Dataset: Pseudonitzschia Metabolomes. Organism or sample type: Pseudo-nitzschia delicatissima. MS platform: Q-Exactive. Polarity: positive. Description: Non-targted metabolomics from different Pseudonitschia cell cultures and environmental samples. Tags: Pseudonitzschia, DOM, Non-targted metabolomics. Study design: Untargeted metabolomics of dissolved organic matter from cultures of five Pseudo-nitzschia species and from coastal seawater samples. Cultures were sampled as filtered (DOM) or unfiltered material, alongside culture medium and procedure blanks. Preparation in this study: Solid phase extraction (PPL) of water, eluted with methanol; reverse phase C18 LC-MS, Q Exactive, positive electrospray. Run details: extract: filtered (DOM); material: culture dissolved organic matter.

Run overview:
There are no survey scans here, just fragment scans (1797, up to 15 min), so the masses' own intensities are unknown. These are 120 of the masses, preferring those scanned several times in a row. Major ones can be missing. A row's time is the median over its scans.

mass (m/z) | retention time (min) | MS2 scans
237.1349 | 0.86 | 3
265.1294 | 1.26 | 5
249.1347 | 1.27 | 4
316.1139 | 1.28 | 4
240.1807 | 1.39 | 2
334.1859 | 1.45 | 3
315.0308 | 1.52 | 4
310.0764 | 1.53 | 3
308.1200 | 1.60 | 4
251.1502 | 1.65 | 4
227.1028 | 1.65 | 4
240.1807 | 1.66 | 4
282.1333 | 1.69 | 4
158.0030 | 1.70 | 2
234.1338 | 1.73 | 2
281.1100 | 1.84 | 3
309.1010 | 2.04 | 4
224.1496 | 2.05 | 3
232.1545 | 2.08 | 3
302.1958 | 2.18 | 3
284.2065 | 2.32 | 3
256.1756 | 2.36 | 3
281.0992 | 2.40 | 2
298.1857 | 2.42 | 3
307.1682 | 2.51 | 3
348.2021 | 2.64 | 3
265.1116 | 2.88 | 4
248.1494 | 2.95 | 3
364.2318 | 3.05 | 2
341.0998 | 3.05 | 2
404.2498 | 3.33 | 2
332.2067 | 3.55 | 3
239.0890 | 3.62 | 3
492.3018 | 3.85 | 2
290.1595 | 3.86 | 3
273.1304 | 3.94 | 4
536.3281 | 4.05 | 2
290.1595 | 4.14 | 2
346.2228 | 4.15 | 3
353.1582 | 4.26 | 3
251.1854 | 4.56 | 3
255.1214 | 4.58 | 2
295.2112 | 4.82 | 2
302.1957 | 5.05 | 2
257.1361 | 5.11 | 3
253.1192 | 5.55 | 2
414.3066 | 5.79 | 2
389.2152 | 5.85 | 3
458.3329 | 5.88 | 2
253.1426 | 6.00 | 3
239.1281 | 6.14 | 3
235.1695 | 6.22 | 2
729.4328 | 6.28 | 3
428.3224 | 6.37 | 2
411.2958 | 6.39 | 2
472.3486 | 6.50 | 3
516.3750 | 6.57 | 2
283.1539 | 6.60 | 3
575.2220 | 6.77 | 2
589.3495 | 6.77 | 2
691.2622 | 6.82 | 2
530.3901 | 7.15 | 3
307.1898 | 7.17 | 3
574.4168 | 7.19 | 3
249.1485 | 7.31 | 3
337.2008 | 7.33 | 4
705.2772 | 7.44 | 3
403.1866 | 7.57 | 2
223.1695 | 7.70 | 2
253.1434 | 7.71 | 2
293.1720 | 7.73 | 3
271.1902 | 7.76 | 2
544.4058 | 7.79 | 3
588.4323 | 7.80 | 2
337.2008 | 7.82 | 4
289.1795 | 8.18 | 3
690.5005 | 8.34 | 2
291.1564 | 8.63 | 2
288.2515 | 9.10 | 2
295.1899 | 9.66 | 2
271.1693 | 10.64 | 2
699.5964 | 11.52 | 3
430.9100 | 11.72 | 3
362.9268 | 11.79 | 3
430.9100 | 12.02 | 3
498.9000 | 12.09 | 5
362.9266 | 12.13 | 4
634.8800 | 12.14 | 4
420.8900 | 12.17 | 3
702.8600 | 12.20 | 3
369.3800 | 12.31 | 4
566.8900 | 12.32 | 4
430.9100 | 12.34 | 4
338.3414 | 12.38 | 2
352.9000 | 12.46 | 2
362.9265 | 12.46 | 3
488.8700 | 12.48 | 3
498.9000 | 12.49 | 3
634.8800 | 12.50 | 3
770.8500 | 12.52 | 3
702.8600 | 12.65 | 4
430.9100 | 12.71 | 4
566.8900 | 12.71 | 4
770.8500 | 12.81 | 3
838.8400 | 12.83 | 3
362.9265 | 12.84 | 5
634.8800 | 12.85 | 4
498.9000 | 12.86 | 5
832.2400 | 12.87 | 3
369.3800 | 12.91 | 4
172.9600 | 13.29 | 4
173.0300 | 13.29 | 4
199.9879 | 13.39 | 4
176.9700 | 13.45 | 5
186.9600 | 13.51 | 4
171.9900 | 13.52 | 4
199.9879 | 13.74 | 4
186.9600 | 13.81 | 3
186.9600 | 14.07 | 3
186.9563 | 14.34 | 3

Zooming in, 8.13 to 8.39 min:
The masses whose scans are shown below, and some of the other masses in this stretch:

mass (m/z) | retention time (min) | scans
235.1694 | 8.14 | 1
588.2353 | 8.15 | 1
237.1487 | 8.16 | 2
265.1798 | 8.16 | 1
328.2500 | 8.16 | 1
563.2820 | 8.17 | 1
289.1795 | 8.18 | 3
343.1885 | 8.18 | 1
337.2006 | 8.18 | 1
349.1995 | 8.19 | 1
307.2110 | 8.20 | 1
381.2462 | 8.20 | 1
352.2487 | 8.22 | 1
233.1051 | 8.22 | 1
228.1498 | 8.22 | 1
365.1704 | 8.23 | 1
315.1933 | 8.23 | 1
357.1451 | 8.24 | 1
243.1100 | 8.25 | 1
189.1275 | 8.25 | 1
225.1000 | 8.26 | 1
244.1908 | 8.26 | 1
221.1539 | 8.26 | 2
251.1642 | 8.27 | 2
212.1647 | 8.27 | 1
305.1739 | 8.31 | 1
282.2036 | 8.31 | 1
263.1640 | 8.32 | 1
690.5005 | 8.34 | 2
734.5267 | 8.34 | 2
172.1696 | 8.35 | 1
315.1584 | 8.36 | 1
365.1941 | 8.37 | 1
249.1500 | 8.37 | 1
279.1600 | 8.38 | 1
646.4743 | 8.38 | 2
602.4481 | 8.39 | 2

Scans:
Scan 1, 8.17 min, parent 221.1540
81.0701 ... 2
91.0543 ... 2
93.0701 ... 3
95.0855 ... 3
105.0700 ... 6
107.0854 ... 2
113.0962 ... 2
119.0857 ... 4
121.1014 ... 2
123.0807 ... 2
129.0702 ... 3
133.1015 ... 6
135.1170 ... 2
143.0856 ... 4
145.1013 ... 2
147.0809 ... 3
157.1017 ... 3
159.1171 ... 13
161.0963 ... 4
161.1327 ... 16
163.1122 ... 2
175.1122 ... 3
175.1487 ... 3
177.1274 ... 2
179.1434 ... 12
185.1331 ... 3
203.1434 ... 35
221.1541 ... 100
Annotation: The ion is C14H21O2+. Confidence 0.99.
Annotated peaks: 221.1541 C14H21O2+ precursor | 203.1434 C14H19O+ loss of H2O | 185.1331 C14H17+ loss of 2 H2O | 179.1434 C12H19O+ loss of C2H2O | 177.1274 C12H17O+ loss of C2H4O | 175.1487 C13H19+ loss of CH2O2 | 175.1122 C12H15O+ loss of C2H6O | 163.1122 C11H15O+ loss of C3H6O | 161.1327 C12H17+ loss of C2H4O2 | 161.0963 C11H13O+ loss of C3H8O | 159.1171 C12H15+ loss of C2H6O2 | 157.1017 C12H13+ | 147.0809 C10H11O+ loss of C4H10O | 145.1013 C11H13+ loss of C3H8O2 | 143.0856 C11H11+ | 135.1170 C10H15+ loss of C4H6O2 | 133.1015 C10H13+ loss of C4H8O2 | 123.0807 C8H11O+ loss of C6H10O | 121.1014 C9H13+ | 119.0857 C9H11+ | 113.0962 C7H13O+ | 107.0854 C8H11+ | 105.0700 C8H9+ | 95.0855 C7H11+ | 93.0701 C7H9+ | 91.0543 C7H7+ | 81.0701 C6H9+

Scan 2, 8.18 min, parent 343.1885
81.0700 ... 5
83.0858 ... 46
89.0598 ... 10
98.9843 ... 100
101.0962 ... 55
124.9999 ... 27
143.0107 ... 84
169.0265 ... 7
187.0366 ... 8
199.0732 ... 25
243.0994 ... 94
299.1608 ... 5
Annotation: [M+H]+ of C14H31O7P; best candidate, uncertain: bis(2-butoxyethyl) 2-hydroxyethyl phosphate, CCCCOCCOP(=O)(OCCO)OCCOCCCC. Confidence 0.63.
Annotated peaks: 243.0994 C8H20O6P+ | 199.0732 C6H16O5P+ | 187.0366 C4H12O6P+ | 169.0265 C4H10O5P+ | 143.0107 C2H8O5P+ | 124.9999 C2H6O4P+ | 101.0962 C6H13O+ | 98.9843 H4O4P+ | 89.0598 C4H9O2+ | 83.0858 C6H11+ | 81.0700 C6H9+
Chance of each structure for C14H31O7P [M+H]+: bis(2-butoxyethyl) 2-hydroxyethyl phosphate, CCCCOCCOP(=O)(OCCO)OCCOCCCC (63%) | CCCCOCCOCCOP(=O)(O)OCCOCCCC (in silico) (5%) | none of these (32%)

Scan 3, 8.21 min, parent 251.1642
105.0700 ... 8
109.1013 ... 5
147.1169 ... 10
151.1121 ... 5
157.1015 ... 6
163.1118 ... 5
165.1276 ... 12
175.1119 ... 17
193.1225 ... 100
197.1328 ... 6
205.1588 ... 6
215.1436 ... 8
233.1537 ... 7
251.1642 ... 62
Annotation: Level 3: related to the [M+H-2H2O]+ ion of Dihydroartemisinin, CC1CCC2C(C)C(O)OC3OC4(C)CCC1C32OO4, with +H2 (+2.0157 Da). That gives C15H23O3+. The formula is firmer than the structure.
Annotated peaks: 251.1642 C15H23O3+ precursor | 233.1537 C15H21O2+ loss of H2O | 215.1436 C15H19O+ loss of 2 H2O | 205.1588 C14H21O+ loss of CH2O2 | 193.1225 C12H17O2+ loss of C3H6O | 175.1119 C12H15O+ loss of C3H8O2 | 165.1276 C11H17O+ loss of C4H6O2 | 163.1118 C11H15O+ loss of C4H8O2 | 157.1015 C12H13+ | 151.1121 C10H15O+ | 147.1169 C11H15+ | 109.1013 C8H13+ | 105.0700 C8H9+

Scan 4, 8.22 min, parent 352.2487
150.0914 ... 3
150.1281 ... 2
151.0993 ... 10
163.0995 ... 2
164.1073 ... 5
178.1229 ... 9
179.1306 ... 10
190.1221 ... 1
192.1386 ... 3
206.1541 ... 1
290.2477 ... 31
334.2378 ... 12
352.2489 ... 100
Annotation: The ion is C20H34NO4+. Confidence 1.00.
Annotated peaks: 352.2489 C20H34NO4+ precursor | 334.2378 C20H32NO3+ loss of H2O | 290.2477 C19H32NO+ loss of CH2O3 | 206.1541 C13H20NO+ | 192.1386 C12H18NO+ | 190.1221 C12H16NO+ | 179.1306 C11H17NO+• | 178.1229 C11H16NO+ | 164.1073 C10H14NO+ | 151.0993 C9H13NO+• | 150.1281 C10H16N+ | 150.0914 C9H12NO+

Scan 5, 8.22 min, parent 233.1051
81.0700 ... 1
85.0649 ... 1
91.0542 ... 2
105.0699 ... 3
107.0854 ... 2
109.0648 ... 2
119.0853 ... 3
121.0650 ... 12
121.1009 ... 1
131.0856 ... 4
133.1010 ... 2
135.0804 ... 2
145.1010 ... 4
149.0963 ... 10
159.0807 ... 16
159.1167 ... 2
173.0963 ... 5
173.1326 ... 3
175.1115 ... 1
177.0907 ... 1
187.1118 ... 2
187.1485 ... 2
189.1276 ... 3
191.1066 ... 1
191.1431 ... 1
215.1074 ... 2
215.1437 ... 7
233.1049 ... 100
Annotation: Tentative composition C14H14N2Na+. This ion alone may not settle the call.

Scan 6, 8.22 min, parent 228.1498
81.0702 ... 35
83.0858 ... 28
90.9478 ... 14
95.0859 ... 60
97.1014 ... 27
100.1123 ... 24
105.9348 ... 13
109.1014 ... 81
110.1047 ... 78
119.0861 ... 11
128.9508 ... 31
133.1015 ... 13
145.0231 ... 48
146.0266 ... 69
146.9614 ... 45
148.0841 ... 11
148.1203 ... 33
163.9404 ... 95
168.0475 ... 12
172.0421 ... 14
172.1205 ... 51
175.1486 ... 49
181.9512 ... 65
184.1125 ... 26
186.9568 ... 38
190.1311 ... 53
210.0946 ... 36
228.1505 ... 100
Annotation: Tentative composition C14H18N3+. A better scan would help confirm this. Much of the strong signal is not assigned to this ion.

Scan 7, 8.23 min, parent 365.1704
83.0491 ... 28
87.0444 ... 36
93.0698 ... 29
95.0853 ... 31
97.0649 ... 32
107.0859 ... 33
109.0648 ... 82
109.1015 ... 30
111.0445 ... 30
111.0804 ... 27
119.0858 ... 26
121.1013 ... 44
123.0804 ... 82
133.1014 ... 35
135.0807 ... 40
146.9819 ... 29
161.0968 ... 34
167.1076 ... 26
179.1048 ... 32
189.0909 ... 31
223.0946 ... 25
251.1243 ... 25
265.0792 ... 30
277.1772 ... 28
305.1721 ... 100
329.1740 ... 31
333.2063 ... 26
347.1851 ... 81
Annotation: Appears at about the same time as scan 2, and the two masses fit one molecule, C14H31O7P, as [M+H]+ there and [M+Na]+ here. The ion is then C14H31NaO7P+.
Annotated peaks: 329.1740 C13H30O7P+ loss of CHNa | 189.0909 C12H13O2+ | 167.1076 C10H15O2+ | 161.0968 C11H13O+ | 146.9819 C2H5NaO4P+ | 135.0807 C9H11O+ | 133.1014 C10H13+ | 123.0804 C8H11O+ | 121.1013 C9H13+ | 119.0858 C9H11+ | 111.0804 C7H11O+ | 111.0445 C6H7O2+ | 109.1015 C8H13+ | 109.0648 C7H9O+ | 107.0859 C8H11+ | 97.0649 C6H9O+ | 95.0853 C7H11+ | 93.0698 C7H9+ | 87.0444 C4H7O2+ | 83.0491 C5H7O+
Chance of each structure for C14H31O7P [M+Na]+: bis(2-butoxyethyl) 2-hydroxyethyl phosphate, CCCCOCCOP(=O)(OCCO)OCCOCCCC (29%) | none of these (71%)

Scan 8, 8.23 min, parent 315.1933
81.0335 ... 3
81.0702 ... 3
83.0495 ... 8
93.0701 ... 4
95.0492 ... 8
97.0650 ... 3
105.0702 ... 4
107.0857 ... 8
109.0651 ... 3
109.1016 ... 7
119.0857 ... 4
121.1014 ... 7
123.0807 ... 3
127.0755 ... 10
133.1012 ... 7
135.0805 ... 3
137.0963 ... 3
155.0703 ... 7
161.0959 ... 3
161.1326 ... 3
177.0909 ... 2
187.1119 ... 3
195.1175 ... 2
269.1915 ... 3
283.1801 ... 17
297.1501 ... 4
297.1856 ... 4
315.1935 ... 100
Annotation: The ion is C18H28NaO3+. This ion alone may not settle the call. Confidence 0.97.
Annotated peaks: 315.1935 C18H28NaO3+ precursor | 195.1175 C15H15+ | 187.1119 C13H15O+ | 177.0909 C11H13O2+ | 161.1326 C12H17+ | 161.0959 C11H13O+ | 155.0703 C8H11O3+ | 137.0963 C9H13O+ | 135.0805 C9H11O+ | 133.1012 C10H13+ | 127.0755 C7H11O2+ | 123.0807 C8H11O+ | 121.1014 C9H13+ | 119.0857 C9H11+ | 109.1016 C8H13+ | 109.0651 C7H9O+ | 107.0857 C8H11+ | 105.0702 C8H9+ | 97.0650 C6H9O+ | 95.0492 C6H7O+ | 93.0701 C7H9+ | 83.0495 C5H7O+ | 81.0702 C6H9+ | 81.0335 C5H5O+

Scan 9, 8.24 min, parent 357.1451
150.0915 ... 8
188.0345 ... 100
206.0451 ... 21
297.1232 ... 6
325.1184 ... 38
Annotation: Tentative composition C19H21N2O5+. Confidence 0.85.
Annotated peaks: 325.1184 C18H17N2O4+ loss of CH4O | 297.1232 C17H17N2O3+ loss of C2H4O2 | 206.0451 C10H8NO4+ | 188.0345 C10H6NO3+ | 150.0915 C9H12NO+

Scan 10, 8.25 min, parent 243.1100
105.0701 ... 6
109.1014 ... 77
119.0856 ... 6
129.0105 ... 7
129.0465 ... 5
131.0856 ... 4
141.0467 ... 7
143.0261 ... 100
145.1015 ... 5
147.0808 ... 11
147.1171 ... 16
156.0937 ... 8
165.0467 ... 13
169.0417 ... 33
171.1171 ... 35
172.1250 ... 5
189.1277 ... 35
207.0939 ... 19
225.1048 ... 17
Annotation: Low-mass fragments fit 147.1171 C11H15+, 145.1015 C11H13+, 119.0856 C9H11+, 109.1014 C8H13+, 105.0701 C8H9+. Formula: undetermined. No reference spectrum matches.

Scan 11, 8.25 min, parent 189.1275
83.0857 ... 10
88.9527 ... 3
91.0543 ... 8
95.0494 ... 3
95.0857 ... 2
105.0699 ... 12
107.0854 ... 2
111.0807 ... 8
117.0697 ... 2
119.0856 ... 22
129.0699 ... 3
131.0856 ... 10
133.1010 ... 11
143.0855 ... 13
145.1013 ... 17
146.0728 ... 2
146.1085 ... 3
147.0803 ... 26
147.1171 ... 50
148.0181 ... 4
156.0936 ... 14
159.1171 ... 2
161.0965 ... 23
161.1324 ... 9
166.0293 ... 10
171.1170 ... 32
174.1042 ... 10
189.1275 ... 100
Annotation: The ion is C13H17O+. Confidence 1.00.
Annotated peaks: 189.1275 C13H17O+ precursor | 174.1042 C12H14O+• | 171.1170 C13H15+ loss of H2O | 161.1324 C12H17+ loss of CO | 161.0965 C11H13O+ loss of C2H4 | 159.1171 C12H15+ loss of CH2O | 156.0936 C12H12+• | 147.1171 C11H15+ loss of C2H2O | 147.0803 C10H11O+ loss of C3H6 | 145.1013 C11H13+ loss of C2H4O | 143.0855 C11H11+ loss of C2H6O | 133.1010 C10H13+ loss of C3H4O | 131.0856 C10H11+ loss of C3H6O | 129.0699 C10H9+ loss of C3H8O | 119.0856 C9H11+ loss of C4H6O | 117.0697 C9H9+ loss of C4H8O | 111.0807 C7H11O+ loss of C6H6 | 107.0854 C8H11+ loss of C5H6O | 105.0699 C8H9+ loss of C5H8O | 95.0857 C7H11+ loss of C6H6O | 95.0494 C6H7O+ loss of C7H10 | 91.0543 C7H7+ loss of C6H10O | 83.0857 C6H11+

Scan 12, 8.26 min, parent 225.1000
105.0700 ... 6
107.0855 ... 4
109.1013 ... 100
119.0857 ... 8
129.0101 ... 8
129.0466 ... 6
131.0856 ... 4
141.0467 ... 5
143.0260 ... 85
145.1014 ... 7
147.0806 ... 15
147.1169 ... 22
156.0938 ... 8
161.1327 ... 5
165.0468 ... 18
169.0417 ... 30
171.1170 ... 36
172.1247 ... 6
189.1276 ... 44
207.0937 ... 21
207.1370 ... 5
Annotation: Low-mass fragments fit 145.1014 C11H13+, 119.0857 C9H11+, 109.1013 C8H13+, 105.0700 C8H9+. Formula: undetermined. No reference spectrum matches.

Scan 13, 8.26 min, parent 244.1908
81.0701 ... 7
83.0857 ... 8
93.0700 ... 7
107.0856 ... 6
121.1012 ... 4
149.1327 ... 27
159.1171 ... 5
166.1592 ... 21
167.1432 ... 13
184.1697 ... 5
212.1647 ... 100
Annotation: Likely formula C13H25NO3 ([M+H]+, ion C13H26NO3+). Confidence 1.00. Class: Fatty Acyls.
Annotated peaks: 212.1647 C12H22NO2+ loss of CH4O | 184.1697 C11H22NO+ loss of C2H4O2 | 167.1432 C11H19O+ loss of C2H7NO2 | 166.1592 C11H20N+ loss of C2H6O3 | 159.1171 C12H15+ | 149.1327 C11H17+ | 121.1012 C9H13+ | 107.0856 C8H11+ | 93.0700 C7H9+ | 83.0857 C6H11+ | 81.0701 C6H9+

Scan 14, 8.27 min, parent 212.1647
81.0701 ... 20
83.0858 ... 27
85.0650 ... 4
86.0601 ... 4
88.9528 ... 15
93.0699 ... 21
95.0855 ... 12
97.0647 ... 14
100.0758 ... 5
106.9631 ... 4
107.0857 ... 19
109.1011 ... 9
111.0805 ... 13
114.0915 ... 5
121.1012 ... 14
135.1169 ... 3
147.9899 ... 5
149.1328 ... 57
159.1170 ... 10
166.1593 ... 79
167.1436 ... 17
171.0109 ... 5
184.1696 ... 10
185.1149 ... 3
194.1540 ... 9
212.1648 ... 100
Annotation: The ion is C12H22NO2+. Confidence 1.00.
Annotated peaks: 212.1648 C12H22NO2+ precursor | 194.1540 C12H20NO+ loss of H2O | 184.1696 C11H22NO+ loss of CO | 167.1436 C11H19O+ loss of CH3NO | 166.1593 C11H20N+ loss of CH2O2 | 159.1170 C12H15+ loss of 2 H2O + NH3 | 149.1328 C11H17+ loss of CH5NO2 | 135.1169 C10H15+ loss of C2H7NO2 | 121.1012 C9H13+ loss of C3H9NO2 | 114.0915 C6H12NO+ loss of C6H10O | 111.0805 C7H11O+ | 109.1011 C8H13+ | 107.0857 C8H11+ | 100.0758 C5H10NO+ | 97.0647 C6H9O+ | 95.0855 C7H11+ | 93.0699 C7H9+ | 86.0601 C4H8NO+ | 85.0650 C5H9O+ | 83.0858 C6H11+ | 81.0701 C6H9+

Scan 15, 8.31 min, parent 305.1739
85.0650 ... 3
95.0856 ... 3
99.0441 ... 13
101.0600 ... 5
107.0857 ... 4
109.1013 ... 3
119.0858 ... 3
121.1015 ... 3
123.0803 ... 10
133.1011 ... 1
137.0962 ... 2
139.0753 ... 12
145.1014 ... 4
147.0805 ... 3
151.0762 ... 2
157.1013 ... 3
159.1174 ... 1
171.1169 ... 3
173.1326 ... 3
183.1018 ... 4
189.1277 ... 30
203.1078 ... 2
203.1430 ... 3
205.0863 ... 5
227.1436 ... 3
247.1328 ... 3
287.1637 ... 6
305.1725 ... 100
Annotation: Precursor loses H2O to 287.1637. Formula candidates: C18H25O4+ 0.89. Under C18H25O4+: fragment formulas: 287.1637 C18H23O3+, 247.1328 C15H19O3+, 227.1436 C16H19O+, 205.0863 C12H13O3+, 203.1430 C14H19O+, 203.1078 C13H15O2+, 189.1277 C13H17O+, 183.1018 C10H15O3+, 173.1326 C13H17+, 171.1169 C13H15+, 159.1174 C12H15+, 157.1013 C12H13+, 151.0762 C9H11O2+, 147.0805 C10H11O+, 145.1014 C11H13+, 139.0753 C8H11O2+, 137.0962 C9H13O+, 133.1011 C10H13+, 123.0803 C8H11O+, 121.1015 C9H13+, 119.0858 C9H11+, 109.1013 C8H13+, 107.0857 C8H11+, 101.0600 C5H9O2+, 99.0441 C5H7O2+, 95.0856 C7H11+, 85.0650 C5H9O+. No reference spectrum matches.

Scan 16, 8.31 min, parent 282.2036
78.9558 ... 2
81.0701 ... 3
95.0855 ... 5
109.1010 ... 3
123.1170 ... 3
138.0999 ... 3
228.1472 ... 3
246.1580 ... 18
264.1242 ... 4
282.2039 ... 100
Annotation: The ion is C14H29NNaO3+. This ion alone may not settle the call.

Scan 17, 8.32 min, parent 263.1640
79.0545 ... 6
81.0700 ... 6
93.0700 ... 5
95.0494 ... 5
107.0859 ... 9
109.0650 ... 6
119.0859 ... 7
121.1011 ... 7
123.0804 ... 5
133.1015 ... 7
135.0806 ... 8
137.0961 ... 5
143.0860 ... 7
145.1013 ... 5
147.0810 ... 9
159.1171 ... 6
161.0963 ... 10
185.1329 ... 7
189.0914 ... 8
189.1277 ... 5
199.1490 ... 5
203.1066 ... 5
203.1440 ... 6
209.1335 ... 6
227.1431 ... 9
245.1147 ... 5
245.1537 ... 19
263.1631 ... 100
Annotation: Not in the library, but it fragments like Damsin (C=C1C(=O)OC2C1CCC(C)C1CCC(=O)C12C) offset by +14.0157 = +CH2. That gives C16H22O3 ([M+H]+). The formula is firmer than the structure.
Annotated peaks: 263.1631 C16H23O3+ precursor | 245.1537 C16H21O2+ loss of H2O | 227.1431 C16H19O+ loss of 2 H2O | 209.1335 C16H17+ loss of 3 H2O | 203.1440 C14H19O+ loss of C2H4O2 | 203.1066 C13H15O2+ loss of C3H8O | 199.1490 C15H19+ loss of CH2O2 + H2O | 189.1277 C13H17O+ loss of C3H6O2 | 189.0914 C12H13O2+ loss of C4H10O | 185.1329 C14H17+ loss of C2H6O3 | 161.0963 C11H13O+ | 159.1171 C12H15+ | 147.0810 C10H11O+ | 145.1013 C11H13+ | 143.0860 C11H11+ | 137.0961 C9H13O+ | 135.0806 C9H11O+ | 133.1015 C10H13+ | 123.0804 C8H11O+ | 121.1011 C9H13+ | 119.0859 C9H11+ | 109.0650 C7H9O+ | 107.0859 C8H11+ | 93.0700 C7H9+ | 81.0700 C6H9+ | 79.0545 C6H7+

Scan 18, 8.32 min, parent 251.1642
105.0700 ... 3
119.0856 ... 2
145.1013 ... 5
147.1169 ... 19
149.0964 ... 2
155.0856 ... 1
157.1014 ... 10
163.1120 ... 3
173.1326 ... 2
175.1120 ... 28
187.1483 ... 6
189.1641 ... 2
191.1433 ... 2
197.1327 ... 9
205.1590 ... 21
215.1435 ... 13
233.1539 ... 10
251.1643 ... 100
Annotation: Likely formula C15H22O3 ([M+H]+, ion C15H23O3+). Confidence 0.93.
Annotated peaks: 251.1643 C15H23O3+ precursor | 233.1539 C15H21O2+ loss of H2O | 215.1435 C15H19O+ loss of 2 H2O | 205.1590 C14H21O+ loss of CH2O2 | 197.1327 C15H17+ loss of 3 H2O | 191.1433 C13H19O+ loss of C2H4O2 | 189.1641 C14H21+ loss of CH2O3 | 187.1483 C14H19+ loss of CH2O2 + H2O | 175.1120 C12H15O+ loss of C3H8O2 | 173.1326 C13H17+ loss of C2H6O3 | 163.1120 C11H15O+ loss of C4H8O2 | 157.1014 C12H13+ | 155.0856 C12H11+ | 149.0964 C10H13O+ | 147.1169 C11H15+ | 145.1013 C11H13+ | 119.0856 C9H11+ | 105.0700 C8H9+

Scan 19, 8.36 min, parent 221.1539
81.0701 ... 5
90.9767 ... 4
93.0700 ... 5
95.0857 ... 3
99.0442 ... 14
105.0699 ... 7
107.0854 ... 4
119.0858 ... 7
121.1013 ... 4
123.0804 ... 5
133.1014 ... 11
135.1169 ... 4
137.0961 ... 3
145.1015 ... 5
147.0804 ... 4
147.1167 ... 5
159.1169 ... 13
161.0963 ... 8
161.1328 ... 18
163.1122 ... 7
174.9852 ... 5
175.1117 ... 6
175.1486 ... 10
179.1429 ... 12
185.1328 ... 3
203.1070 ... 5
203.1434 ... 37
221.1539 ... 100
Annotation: The ion is C14H21O2+. Confidence 0.99.
Annotated peaks: 221.1539 C14H21O2+ precursor | 203.1434 C14H19O+ loss of H2O | 185.1328 C14H17+ loss of 2 H2O | 179.1429 C12H19O+ loss of C2H2O | 175.1486 C13H19+ loss of CH2O2 | 175.1117 C12H15O+ loss of C2H6O | 163.1122 C11H15O+ loss of C3H6O | 161.1328 C12H17+ loss of C2H4O2 | 161.0963 C11H13O+ loss of C3H8O | 159.1169 C12H15+ loss of C2H6O2 | 147.1167 C11H15+ loss of C3H6O2 | 147.0804 C10H11O+ loss of C4H10O | 145.1015 C11H13+ loss of C3H8O2 | 137.0961 C9H13O+ loss of C5H8O | 135.1169 C10H15+ loss of C4H6O2 | 133.1014 C10H13+ loss of C4H8O2 | 123.0804 C8H11O+ loss of C6H10O | 121.1013 C9H13+ | 119.0858 C9H11+ | 107.0854 C8H11+ | 105.0699 C8H9+ | 99.0442 C5H7O2+ | 95.0857 C7H11+ | 93.0700 C7H9+ | 81.0701 C6H9+

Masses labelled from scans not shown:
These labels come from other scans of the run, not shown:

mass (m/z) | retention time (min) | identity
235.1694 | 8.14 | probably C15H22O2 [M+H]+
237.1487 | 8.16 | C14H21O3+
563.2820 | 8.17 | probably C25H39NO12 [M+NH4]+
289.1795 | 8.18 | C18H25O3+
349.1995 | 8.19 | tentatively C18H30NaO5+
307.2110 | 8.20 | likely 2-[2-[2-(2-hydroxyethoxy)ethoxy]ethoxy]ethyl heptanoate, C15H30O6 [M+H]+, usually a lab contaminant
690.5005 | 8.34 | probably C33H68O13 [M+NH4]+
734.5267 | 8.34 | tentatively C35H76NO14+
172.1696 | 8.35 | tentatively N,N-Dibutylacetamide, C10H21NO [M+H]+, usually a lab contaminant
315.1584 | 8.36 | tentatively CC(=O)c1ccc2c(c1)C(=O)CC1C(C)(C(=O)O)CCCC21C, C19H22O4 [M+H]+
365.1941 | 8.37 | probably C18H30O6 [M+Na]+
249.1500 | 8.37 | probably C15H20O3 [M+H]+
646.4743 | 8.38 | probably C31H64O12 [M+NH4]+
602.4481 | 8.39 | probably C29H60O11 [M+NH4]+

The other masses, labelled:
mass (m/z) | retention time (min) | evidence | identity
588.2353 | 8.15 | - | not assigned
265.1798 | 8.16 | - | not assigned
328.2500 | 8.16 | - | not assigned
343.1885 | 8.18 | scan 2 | tentatively bis(2-butoxyethyl) 2-hydroxyethyl phosphate, C14H31O7P [M+H]+, usually a lab contaminant
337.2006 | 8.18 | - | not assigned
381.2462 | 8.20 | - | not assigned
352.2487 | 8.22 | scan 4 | C20H34NO4+
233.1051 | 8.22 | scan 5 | tentatively C14H14N2Na+
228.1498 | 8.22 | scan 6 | tentatively C14H18N3+ (the spectrum may be mixed)
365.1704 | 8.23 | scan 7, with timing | probably [M+Na]+ of the molecule that gives 343.1885 (tentatively bis(2-butoxyethyl) 2-hydroxyethyl phosphate), usually a lab contaminant
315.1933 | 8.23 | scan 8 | probably C18H28NaO3+
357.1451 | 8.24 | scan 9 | tentatively C19H21N2O5+
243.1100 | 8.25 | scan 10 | not assigned
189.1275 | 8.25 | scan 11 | C13H17O+
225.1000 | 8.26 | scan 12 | not assigned
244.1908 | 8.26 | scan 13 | probably C13H25NO3 [M+H]+
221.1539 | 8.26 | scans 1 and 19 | C14H21O2+
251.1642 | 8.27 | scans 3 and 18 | probably C15H22O3 [M+H]+
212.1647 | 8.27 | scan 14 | C12H22NO2+
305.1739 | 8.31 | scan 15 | not assigned
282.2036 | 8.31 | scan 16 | probably C14H29NNaO3+
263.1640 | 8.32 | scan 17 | probably C16H22O3 [M+H]+
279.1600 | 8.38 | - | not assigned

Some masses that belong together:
- At 8.18 min, 2 masses probably come from one molecule, tentatively bis(2-butoxyethyl) 2-hydroxyethyl phosphate (C14H31O7P), usually a lab contaminant: 343.1885 [M+H]+ and 365.1704 [M+Na]+.